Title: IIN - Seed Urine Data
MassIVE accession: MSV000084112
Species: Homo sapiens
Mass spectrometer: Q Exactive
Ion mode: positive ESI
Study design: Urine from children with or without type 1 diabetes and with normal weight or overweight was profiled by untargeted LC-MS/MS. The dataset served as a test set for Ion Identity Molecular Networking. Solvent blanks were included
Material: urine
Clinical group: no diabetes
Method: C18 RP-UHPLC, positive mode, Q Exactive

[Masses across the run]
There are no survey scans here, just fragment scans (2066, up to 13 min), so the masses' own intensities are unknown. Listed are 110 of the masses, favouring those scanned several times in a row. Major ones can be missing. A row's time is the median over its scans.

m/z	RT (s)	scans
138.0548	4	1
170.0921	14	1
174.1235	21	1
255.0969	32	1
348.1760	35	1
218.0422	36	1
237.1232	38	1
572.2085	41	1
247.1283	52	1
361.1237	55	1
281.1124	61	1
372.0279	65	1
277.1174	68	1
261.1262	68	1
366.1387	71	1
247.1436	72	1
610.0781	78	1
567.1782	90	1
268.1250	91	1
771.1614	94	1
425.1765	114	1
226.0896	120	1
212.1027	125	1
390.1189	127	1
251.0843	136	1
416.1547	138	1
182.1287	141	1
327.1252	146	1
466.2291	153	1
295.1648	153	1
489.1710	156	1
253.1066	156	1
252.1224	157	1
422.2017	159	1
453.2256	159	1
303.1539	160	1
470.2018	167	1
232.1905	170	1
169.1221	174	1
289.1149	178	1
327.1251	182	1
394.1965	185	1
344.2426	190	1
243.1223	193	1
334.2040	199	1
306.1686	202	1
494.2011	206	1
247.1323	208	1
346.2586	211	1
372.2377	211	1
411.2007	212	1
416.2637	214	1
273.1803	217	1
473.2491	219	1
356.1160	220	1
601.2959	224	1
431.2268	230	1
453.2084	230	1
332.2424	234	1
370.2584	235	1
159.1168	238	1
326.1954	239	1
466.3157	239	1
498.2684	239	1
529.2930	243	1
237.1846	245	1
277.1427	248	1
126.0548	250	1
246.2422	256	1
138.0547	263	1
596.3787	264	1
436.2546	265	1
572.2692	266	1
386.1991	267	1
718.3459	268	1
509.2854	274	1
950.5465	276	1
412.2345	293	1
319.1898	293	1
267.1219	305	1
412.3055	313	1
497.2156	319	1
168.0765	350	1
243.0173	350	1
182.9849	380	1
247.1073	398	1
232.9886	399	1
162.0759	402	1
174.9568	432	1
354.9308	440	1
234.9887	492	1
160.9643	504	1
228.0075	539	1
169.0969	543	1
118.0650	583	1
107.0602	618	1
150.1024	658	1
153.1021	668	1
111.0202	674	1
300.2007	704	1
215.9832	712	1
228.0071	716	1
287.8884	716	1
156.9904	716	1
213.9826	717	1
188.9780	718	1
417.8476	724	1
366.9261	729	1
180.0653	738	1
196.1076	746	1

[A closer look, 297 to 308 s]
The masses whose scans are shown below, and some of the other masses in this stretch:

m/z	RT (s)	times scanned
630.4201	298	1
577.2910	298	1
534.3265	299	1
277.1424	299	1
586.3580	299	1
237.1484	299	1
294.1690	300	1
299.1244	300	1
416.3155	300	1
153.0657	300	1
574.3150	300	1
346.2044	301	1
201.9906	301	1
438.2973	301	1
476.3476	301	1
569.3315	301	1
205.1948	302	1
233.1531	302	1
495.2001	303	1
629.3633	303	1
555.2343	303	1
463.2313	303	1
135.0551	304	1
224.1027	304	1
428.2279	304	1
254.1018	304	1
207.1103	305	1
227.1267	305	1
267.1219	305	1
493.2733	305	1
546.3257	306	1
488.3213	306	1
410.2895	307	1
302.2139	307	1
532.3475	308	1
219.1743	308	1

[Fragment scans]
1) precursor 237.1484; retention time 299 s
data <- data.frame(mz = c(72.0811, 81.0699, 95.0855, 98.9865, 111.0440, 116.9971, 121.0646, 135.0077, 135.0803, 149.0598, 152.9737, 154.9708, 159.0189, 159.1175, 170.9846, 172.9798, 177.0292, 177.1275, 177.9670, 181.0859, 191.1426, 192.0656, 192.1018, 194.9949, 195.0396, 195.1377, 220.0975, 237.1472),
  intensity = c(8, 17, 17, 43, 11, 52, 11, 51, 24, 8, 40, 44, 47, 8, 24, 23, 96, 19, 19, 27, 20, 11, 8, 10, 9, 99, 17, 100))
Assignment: The ion is C14H21O3+. This scan alone may not settle the call. Some main peaks are unassigned, so the spectrum may be mixed.

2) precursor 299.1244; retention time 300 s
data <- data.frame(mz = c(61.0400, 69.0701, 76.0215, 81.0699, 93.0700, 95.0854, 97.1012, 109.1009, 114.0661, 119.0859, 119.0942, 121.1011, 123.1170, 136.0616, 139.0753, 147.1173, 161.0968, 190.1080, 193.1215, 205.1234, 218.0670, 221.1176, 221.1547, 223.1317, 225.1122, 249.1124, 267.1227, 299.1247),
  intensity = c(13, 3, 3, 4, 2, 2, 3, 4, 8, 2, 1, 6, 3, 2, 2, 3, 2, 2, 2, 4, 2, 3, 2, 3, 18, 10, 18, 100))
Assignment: Likely formula C16H20O4 ([M+Na]+, ion C16H20NaO4+). Another ion of the same compound would help confirm this.
Peaks: 299.1247: precursor | 249.1124: C14H17O4+ | 225.1122: C12H17O4+ | 221.1176: C13H17O3+ | 193.1215: C12H17O2+ | 161.0968: C11H13O+ | 147.1173: C11H15+ | 139.0753: C8H11O2+ | 123.1170: C9H15+ | 121.1011: C9H13+ | 119.0859: C9H11+ | 109.1009: C8H13+ | 97.1012: C7H13+ | 95.0854: C7H11+ | 93.0700: C7H9+ | 81.0699: C6H9+ | 69.0701: C5H9+

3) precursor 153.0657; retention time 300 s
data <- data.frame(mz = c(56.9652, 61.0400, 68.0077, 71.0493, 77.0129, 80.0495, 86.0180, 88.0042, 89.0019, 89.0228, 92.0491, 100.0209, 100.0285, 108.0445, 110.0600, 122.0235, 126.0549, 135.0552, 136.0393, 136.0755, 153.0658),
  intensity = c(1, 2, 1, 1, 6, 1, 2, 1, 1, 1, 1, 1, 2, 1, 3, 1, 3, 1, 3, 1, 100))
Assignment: [M+H]+ of C7H8N2O2, probably N1-Methyl-2-pyridone-5-carboxamide, Cn1cc(C(N)=O)ccc1=O.
Peaks: 153.0658: precursor | 136.0393: C7H6NO2+ | 135.0552: C7H7N2O+ | 126.0549: C6H8NO2+ | 122.0235: C6H4NO2+ | 110.0600: C6H8NO+ | 108.0445: C6H6NO+ | 92.0491: C6H6N+ | 80.0495: C5H6N+ | 77.0129: C4HN2+ | 71.0493: C4H7O+
Structure candidates for C7H8N2O2 [M+H]+, most likely first: N1-Methyl-2-pyridone-5-carboxamide, Cn1cc(C(N)=O)ccc1=O: 86% | something else: 14%

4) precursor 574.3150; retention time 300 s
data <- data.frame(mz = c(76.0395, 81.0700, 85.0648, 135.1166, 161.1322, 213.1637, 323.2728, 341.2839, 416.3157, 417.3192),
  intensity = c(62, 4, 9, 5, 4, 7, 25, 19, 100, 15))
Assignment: By mass alone: 135.1166 C10H15+, 85.0648 C5H9O+, 76.0395 C2H6NO2+. Formula candidates: C35H44NO6+, score 0.48; C27H48N3O8S+, score 0.42; C28H49NO9P+, score 0.09.

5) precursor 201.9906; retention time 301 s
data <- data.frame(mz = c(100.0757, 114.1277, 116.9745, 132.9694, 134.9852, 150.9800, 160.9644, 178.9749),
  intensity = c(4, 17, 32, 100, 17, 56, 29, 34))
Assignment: Likely inorganic or metal-containing ion.

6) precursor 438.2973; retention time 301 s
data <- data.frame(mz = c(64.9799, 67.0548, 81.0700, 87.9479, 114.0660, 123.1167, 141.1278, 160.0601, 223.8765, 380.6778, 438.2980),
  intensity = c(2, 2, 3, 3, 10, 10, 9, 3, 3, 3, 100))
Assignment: The ion is C26H41NNaO3+. Another ion of the same compound would help confirm this.
Peaks: 438.2980: precursor | 141.1278: C9H17O+ | 123.1167: C9H15+ | 81.0700: C6H9+ | 67.0548: C5H7+

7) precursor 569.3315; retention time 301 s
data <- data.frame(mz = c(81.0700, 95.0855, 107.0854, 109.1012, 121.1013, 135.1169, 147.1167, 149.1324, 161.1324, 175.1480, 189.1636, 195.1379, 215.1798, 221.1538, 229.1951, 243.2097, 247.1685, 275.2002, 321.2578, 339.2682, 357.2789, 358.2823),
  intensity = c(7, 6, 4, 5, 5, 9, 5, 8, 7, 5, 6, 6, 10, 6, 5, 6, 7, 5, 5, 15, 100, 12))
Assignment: Likely CC(CCC(=O)O)C1CCC2C3C(O)CC4CC(OC5OC(C(=O)O)C(O)C(O)C5O)CCC4(C)C3CCC12C or a close isomer (C30H48O10, [M+H]+). Class: Steroids and steroid derivatives.
Peaks: 357.2789: C24H37O2+ | 339.2682: C24H35O+ | 275.2002: C18H27O2+ | 247.1685: C16H23O2+ | 243.2097: C18H27+ | 229.1951: C17H25+ | 221.1538: C14H21O2+ | 215.1798: C16H23+ | 195.1379: C12H19O2+ | 189.1636: C14H21+ | 175.1480: C13H19+ | 161.1324: C12H17+ | 149.1324: C11H17+ | 147.1167: C11H15+ | 135.1169: C10H15+ | 121.1013: C9H13+ | 109.1012: C8H13+ | 107.0854: C8H11+ | 95.0855: C7H11+ | 81.0700: C6H9+

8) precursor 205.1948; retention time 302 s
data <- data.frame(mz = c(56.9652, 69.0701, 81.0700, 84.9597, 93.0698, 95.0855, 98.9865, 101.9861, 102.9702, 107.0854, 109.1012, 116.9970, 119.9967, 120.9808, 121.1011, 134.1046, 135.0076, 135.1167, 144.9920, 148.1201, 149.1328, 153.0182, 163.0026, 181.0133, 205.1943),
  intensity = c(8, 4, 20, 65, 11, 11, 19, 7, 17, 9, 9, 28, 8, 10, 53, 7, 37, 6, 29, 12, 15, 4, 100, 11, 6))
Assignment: The ion is C15H25+. Some main peaks are unassigned, so the spectrum may be mixed.

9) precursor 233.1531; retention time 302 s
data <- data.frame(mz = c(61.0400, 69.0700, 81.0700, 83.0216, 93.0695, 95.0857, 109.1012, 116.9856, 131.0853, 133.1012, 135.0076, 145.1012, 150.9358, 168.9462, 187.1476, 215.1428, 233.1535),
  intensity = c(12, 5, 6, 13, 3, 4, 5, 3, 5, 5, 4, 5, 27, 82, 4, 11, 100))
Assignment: The ion is C15H21O2+. Some main peaks are unassigned, so the spectrum may be mixed.

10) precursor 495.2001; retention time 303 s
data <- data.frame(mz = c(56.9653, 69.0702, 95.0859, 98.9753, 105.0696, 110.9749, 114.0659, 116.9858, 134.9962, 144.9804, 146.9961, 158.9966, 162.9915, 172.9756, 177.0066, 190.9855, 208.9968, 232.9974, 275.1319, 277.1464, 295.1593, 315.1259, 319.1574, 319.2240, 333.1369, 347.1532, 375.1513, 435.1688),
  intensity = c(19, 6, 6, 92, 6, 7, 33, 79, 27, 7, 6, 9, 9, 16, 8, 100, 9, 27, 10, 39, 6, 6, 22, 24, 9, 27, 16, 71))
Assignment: By mass alone: 114.0659 C4H8N3O+, 105.0696 C8H9+, 95.0859 C7H11+, 69.0702 C5H9+.

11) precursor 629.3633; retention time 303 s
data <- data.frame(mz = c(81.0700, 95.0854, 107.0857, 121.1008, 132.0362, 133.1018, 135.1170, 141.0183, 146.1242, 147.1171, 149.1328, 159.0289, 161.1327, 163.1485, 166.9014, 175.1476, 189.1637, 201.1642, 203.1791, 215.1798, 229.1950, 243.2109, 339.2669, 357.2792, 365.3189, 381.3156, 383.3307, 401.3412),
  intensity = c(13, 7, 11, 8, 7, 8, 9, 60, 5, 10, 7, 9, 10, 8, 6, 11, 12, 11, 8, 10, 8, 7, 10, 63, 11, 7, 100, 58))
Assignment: By mass alone: 163.1485 C12H19+, 161.1327 C12H17+, 159.0289 C6H7O5+, 149.1328 C11H17+, 147.1171 C11H15+, 141.0183 C6H5O4+, 135.1170 C10H15+, 133.1018 C10H13+, 121.1008 C9H13+, 107.0857 C8H11+, 95.0854 C7H11+, 81.0700 C6H9+.

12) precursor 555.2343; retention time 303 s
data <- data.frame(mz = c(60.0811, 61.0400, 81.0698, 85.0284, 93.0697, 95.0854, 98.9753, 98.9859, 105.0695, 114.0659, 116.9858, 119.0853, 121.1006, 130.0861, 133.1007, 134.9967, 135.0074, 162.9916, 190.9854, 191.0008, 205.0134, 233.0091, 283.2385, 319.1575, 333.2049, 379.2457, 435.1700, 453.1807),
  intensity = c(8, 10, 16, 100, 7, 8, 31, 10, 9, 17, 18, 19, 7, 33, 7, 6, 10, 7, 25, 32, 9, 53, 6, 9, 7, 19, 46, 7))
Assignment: By mass alone: 133.1007 C10H13+, 130.0861 C6H12NO2+, 121.1006 C9H13+, 119.0853 C9H11+, 114.0659 C4H8N3O+, 105.0695 C8H9+, 95.0854 C7H11+, 93.0697 C7H9+, 85.0284 C4H5O2+, 81.0698 C6H9+, 60.0811 C3H10N+. Often a marker: 85.0284 (the acylcarnitine marker); isomers are possible.

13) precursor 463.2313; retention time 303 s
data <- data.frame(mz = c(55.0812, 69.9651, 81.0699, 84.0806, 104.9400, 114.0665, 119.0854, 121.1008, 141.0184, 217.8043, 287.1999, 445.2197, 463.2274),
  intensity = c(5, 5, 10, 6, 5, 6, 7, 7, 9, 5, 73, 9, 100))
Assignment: Losses from the precursor: C6H8O6 to 287.1999. By mass alone: 141.0184 C6H5O4+, 121.1008 C9H13+, 119.0854 C9H11+, 84.0806 C5H10N+, 81.0699 C6H9+. Formula candidates: C24H32N4NaO4+, score 0.14.

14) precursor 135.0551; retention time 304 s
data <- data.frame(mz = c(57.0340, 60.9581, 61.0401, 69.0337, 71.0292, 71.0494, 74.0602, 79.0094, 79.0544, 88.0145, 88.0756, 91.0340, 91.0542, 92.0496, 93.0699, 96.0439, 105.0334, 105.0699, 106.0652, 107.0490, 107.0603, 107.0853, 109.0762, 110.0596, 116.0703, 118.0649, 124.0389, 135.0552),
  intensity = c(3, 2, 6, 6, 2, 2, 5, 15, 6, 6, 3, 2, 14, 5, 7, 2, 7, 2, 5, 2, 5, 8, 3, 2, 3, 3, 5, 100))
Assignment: The ion is C7H7N2O+.

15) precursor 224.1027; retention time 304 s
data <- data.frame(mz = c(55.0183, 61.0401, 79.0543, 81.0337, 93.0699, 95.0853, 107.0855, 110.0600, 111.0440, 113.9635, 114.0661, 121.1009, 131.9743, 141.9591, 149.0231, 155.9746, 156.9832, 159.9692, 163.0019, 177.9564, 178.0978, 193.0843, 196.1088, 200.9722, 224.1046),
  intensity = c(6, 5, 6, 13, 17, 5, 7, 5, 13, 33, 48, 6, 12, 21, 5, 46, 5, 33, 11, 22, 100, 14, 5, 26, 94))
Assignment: Losses from the precursor: CH2O2 to 178.0978. By mass alone: 121.1009 C9H13+, 114.0661 C4H8N3O+, 111.0440 C6H7O2+, 107.0855 C8H11+, 95.0853 C7H11+, 93.0699 C7H9+, 81.0337 C5H5O+, 79.0543 C6H7+, 55.0183 C3H3O+.

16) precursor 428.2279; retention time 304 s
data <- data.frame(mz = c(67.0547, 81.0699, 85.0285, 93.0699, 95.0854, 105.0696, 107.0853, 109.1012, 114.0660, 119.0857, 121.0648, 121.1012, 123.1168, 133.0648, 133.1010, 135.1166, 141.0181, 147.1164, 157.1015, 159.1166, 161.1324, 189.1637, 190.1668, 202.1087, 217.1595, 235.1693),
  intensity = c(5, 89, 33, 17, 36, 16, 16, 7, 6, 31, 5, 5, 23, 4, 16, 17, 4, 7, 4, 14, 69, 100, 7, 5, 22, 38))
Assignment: Likely formula C21H30O8 ([M+NH4]+, ion C21H34NO8+).
Peaks: 235.1693: C15H23O2+ | 217.1595: C15H21O+ | 189.1637: C14H21+ | 161.1324: C12H17+ | 159.1166: C12H15+ | 157.1015: C12H13+ | 147.1164: C11H15+ | 141.0181: C6H5O4+ | 135.1166: C10H15+ | 133.1010: C10H13+ | 133.0648: C9H9O+ | 123.1168: C9H15+ | 121.1012: C9H13+ | 121.0648: C8H9O+ | 119.0857: C9H11+ | 109.1012: C8H13+ | 107.0853: C8H11+ | 105.0696: C8H9+ | 95.0854: C7H11+ | 93.0699: C7H9+ | 85.0285: C4H5O2+ | 81.0699: C6H9+ | 67.0547: C5H7+

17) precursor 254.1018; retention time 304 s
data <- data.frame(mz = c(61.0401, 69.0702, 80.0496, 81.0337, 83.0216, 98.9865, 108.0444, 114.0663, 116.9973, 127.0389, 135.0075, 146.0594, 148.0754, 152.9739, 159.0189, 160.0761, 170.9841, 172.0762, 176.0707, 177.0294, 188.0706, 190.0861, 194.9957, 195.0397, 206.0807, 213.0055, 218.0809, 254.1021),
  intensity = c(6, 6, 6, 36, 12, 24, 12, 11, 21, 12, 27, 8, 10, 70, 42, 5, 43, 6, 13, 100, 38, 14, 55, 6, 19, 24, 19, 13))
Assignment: Probably not a sample metabolite as such: calcium adduct ion, CaC6H20N3O5+.

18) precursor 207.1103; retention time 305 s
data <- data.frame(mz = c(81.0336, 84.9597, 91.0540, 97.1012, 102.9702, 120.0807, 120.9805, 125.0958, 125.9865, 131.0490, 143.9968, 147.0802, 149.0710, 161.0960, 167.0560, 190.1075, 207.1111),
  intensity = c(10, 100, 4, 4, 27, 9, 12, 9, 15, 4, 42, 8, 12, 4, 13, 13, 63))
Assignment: Best ion formula, uncertain: C9H16N2NaO2+. Another ion of the same compound would help confirm this. Some main peaks are unassigned, so the spectrum may be mixed.

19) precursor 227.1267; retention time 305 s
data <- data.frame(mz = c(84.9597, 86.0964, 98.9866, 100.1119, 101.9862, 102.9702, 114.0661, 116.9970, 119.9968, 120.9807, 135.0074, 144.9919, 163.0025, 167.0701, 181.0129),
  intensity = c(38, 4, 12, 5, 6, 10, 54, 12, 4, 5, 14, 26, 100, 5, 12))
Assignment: Best ion formula, uncertain: C12H19O4+. The call may need more than this one scan. Some main peaks are unassigned, so the spectrum may be mixed.

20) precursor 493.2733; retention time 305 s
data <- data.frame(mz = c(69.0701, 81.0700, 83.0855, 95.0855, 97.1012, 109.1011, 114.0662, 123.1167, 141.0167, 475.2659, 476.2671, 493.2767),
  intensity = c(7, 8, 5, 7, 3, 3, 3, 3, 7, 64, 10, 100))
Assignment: By mass alone: 95.0855 C7H11+, 83.0855 C6H11+, 81.0700 C6H9+, 69.0701 C5H9+.

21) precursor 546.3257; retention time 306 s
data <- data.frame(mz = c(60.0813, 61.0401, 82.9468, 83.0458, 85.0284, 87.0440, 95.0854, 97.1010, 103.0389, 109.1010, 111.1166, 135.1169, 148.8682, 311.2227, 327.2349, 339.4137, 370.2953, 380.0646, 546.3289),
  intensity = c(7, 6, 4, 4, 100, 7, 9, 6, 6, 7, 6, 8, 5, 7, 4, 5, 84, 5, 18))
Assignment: Best ion formula, uncertain: C27H48NO10+.
Peaks: 546.3289: precursor | 370.2953: C21H40NO4+ | 311.2227: C18H31O4+ | 135.1169: C10H15+ | 111.1166: C8H15+ | 109.1010: C8H13+ | 103.0389: C4H7O3+ | 97.1010: C7H13+ | 95.0854: C7H11+ | 87.0440: C4H7O2+ | 85.0284: C4H5O2+ | 60.0813: C3H10N+

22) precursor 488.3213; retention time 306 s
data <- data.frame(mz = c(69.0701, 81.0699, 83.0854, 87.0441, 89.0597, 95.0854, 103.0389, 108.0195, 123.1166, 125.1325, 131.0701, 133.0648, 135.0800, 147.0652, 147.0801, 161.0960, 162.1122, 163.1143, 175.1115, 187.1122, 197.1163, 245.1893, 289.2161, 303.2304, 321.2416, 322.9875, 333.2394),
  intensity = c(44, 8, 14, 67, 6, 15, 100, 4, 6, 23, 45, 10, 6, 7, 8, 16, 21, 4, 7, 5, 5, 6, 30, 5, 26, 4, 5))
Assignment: Best ion formula, uncertain: C25H46NO8+.
Peaks: 321.2416: C20H33O3+ | 245.1893: C17H25O+ | 197.1163: C11H17O3+ | 187.1122: C13H15O+ | 175.1115: C12H15O+ | 162.1122: C7H16NO3+ | 161.0960: C11H13O+ | 147.0801: C10H11O+ | 147.0652: C6H11O4+ | 135.0800: C9H11O+ | 133.0648: C9H9O+ | 131.0701: C6H11O3+ | 125.1325: C9H17+ | 123.1166: C9H15+ | 103.0389: C4H7O3+ | 95.0854: C7H11+ | 89.0597: C4H9O2+ | 87.0441: C4H7O2+ | 83.0854: C6H11+ | 81.0699: C6H9+ | 69.0701: C5H9+

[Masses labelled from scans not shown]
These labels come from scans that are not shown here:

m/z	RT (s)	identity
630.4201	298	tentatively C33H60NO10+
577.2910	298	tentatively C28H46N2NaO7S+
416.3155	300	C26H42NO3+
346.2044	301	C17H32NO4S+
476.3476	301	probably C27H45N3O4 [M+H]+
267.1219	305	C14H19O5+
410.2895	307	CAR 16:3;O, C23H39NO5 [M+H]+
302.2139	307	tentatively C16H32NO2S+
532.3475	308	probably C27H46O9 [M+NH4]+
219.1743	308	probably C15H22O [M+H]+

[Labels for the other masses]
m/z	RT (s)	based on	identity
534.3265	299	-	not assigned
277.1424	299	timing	probably [M+H]+ of the molecule that gives 299.1244 (C16H20O4)
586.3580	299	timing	probably [M+NH4]+ of the molecule that gives 569.3315 (C30H48O10)
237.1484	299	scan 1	probably C14H21O3+ (the spectrum may be mixed)
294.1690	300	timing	probably [M+NH4]+ of the molecule that gives 299.1244 (C16H20O4)
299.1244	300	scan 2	probably C16H20O4 [M+Na]+
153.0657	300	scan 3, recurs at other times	likely N1-Methyl-2-pyridone-5-carboxamide, C7H8N2O2 [M+H]+ (perhaps background, or a peak's tail)
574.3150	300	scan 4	not assigned
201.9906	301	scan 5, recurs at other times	probably an inorganic or metal-containing ion (perhaps background, or a peak's tail)
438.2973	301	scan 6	probably C26H41NNaO3+
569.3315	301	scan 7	likely CC(CCC(=O)O)C1CCC2C3C(O)CC4CC(OC5OC(C(=O)O)C(O)C(O)C5O)CCC4(C)C3CCC12C or an isomer, C30H48O10 [M+H]+
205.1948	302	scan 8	probably C15H25+ (the spectrum may be mixed)
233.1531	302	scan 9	probably C15H21O2+ (the spectrum may be mixed)
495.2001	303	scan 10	not assigned
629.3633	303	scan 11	not assigned
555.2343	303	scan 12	not assigned
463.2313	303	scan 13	not assigned
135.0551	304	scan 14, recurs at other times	probably C7H7N2O+ (perhaps background, or a peak's tail)
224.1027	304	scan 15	not assigned
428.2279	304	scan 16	probably C21H30O8 [M+NH4]+
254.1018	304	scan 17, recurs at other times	probably a calcium adduct ion (perhaps background, or a peak's tail)
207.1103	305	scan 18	tentatively C9H16N2NaO2+ (the spectrum may be mixed)
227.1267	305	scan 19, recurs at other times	tentatively C12H19O4+ (the spectrum may be mixed) (perhaps background, or a peak's tail)
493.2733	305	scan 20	not assigned
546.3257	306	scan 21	tentatively C27H48NO10+
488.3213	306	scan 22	tentatively C25H46NO8+

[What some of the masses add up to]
- At 300 s, 3 masses probably come from one molecule, C16H20O4: 299.1244 [M+Na]+, 277.1424 [M+H]+ and 294.1690 [M+NH4]+.
- At 301 s, 2 masses probably come from one molecule, likely CC(CCC(=O)O)C1CCC2C3C(O)CC4CC(OC5OC(C(=O)O)C(O)C(O)C5O)CCC4(C)C3CCC12C or an isomer (C30H48O10): 569.3315 [M+H]+ and 586.3580 [M+NH4]+.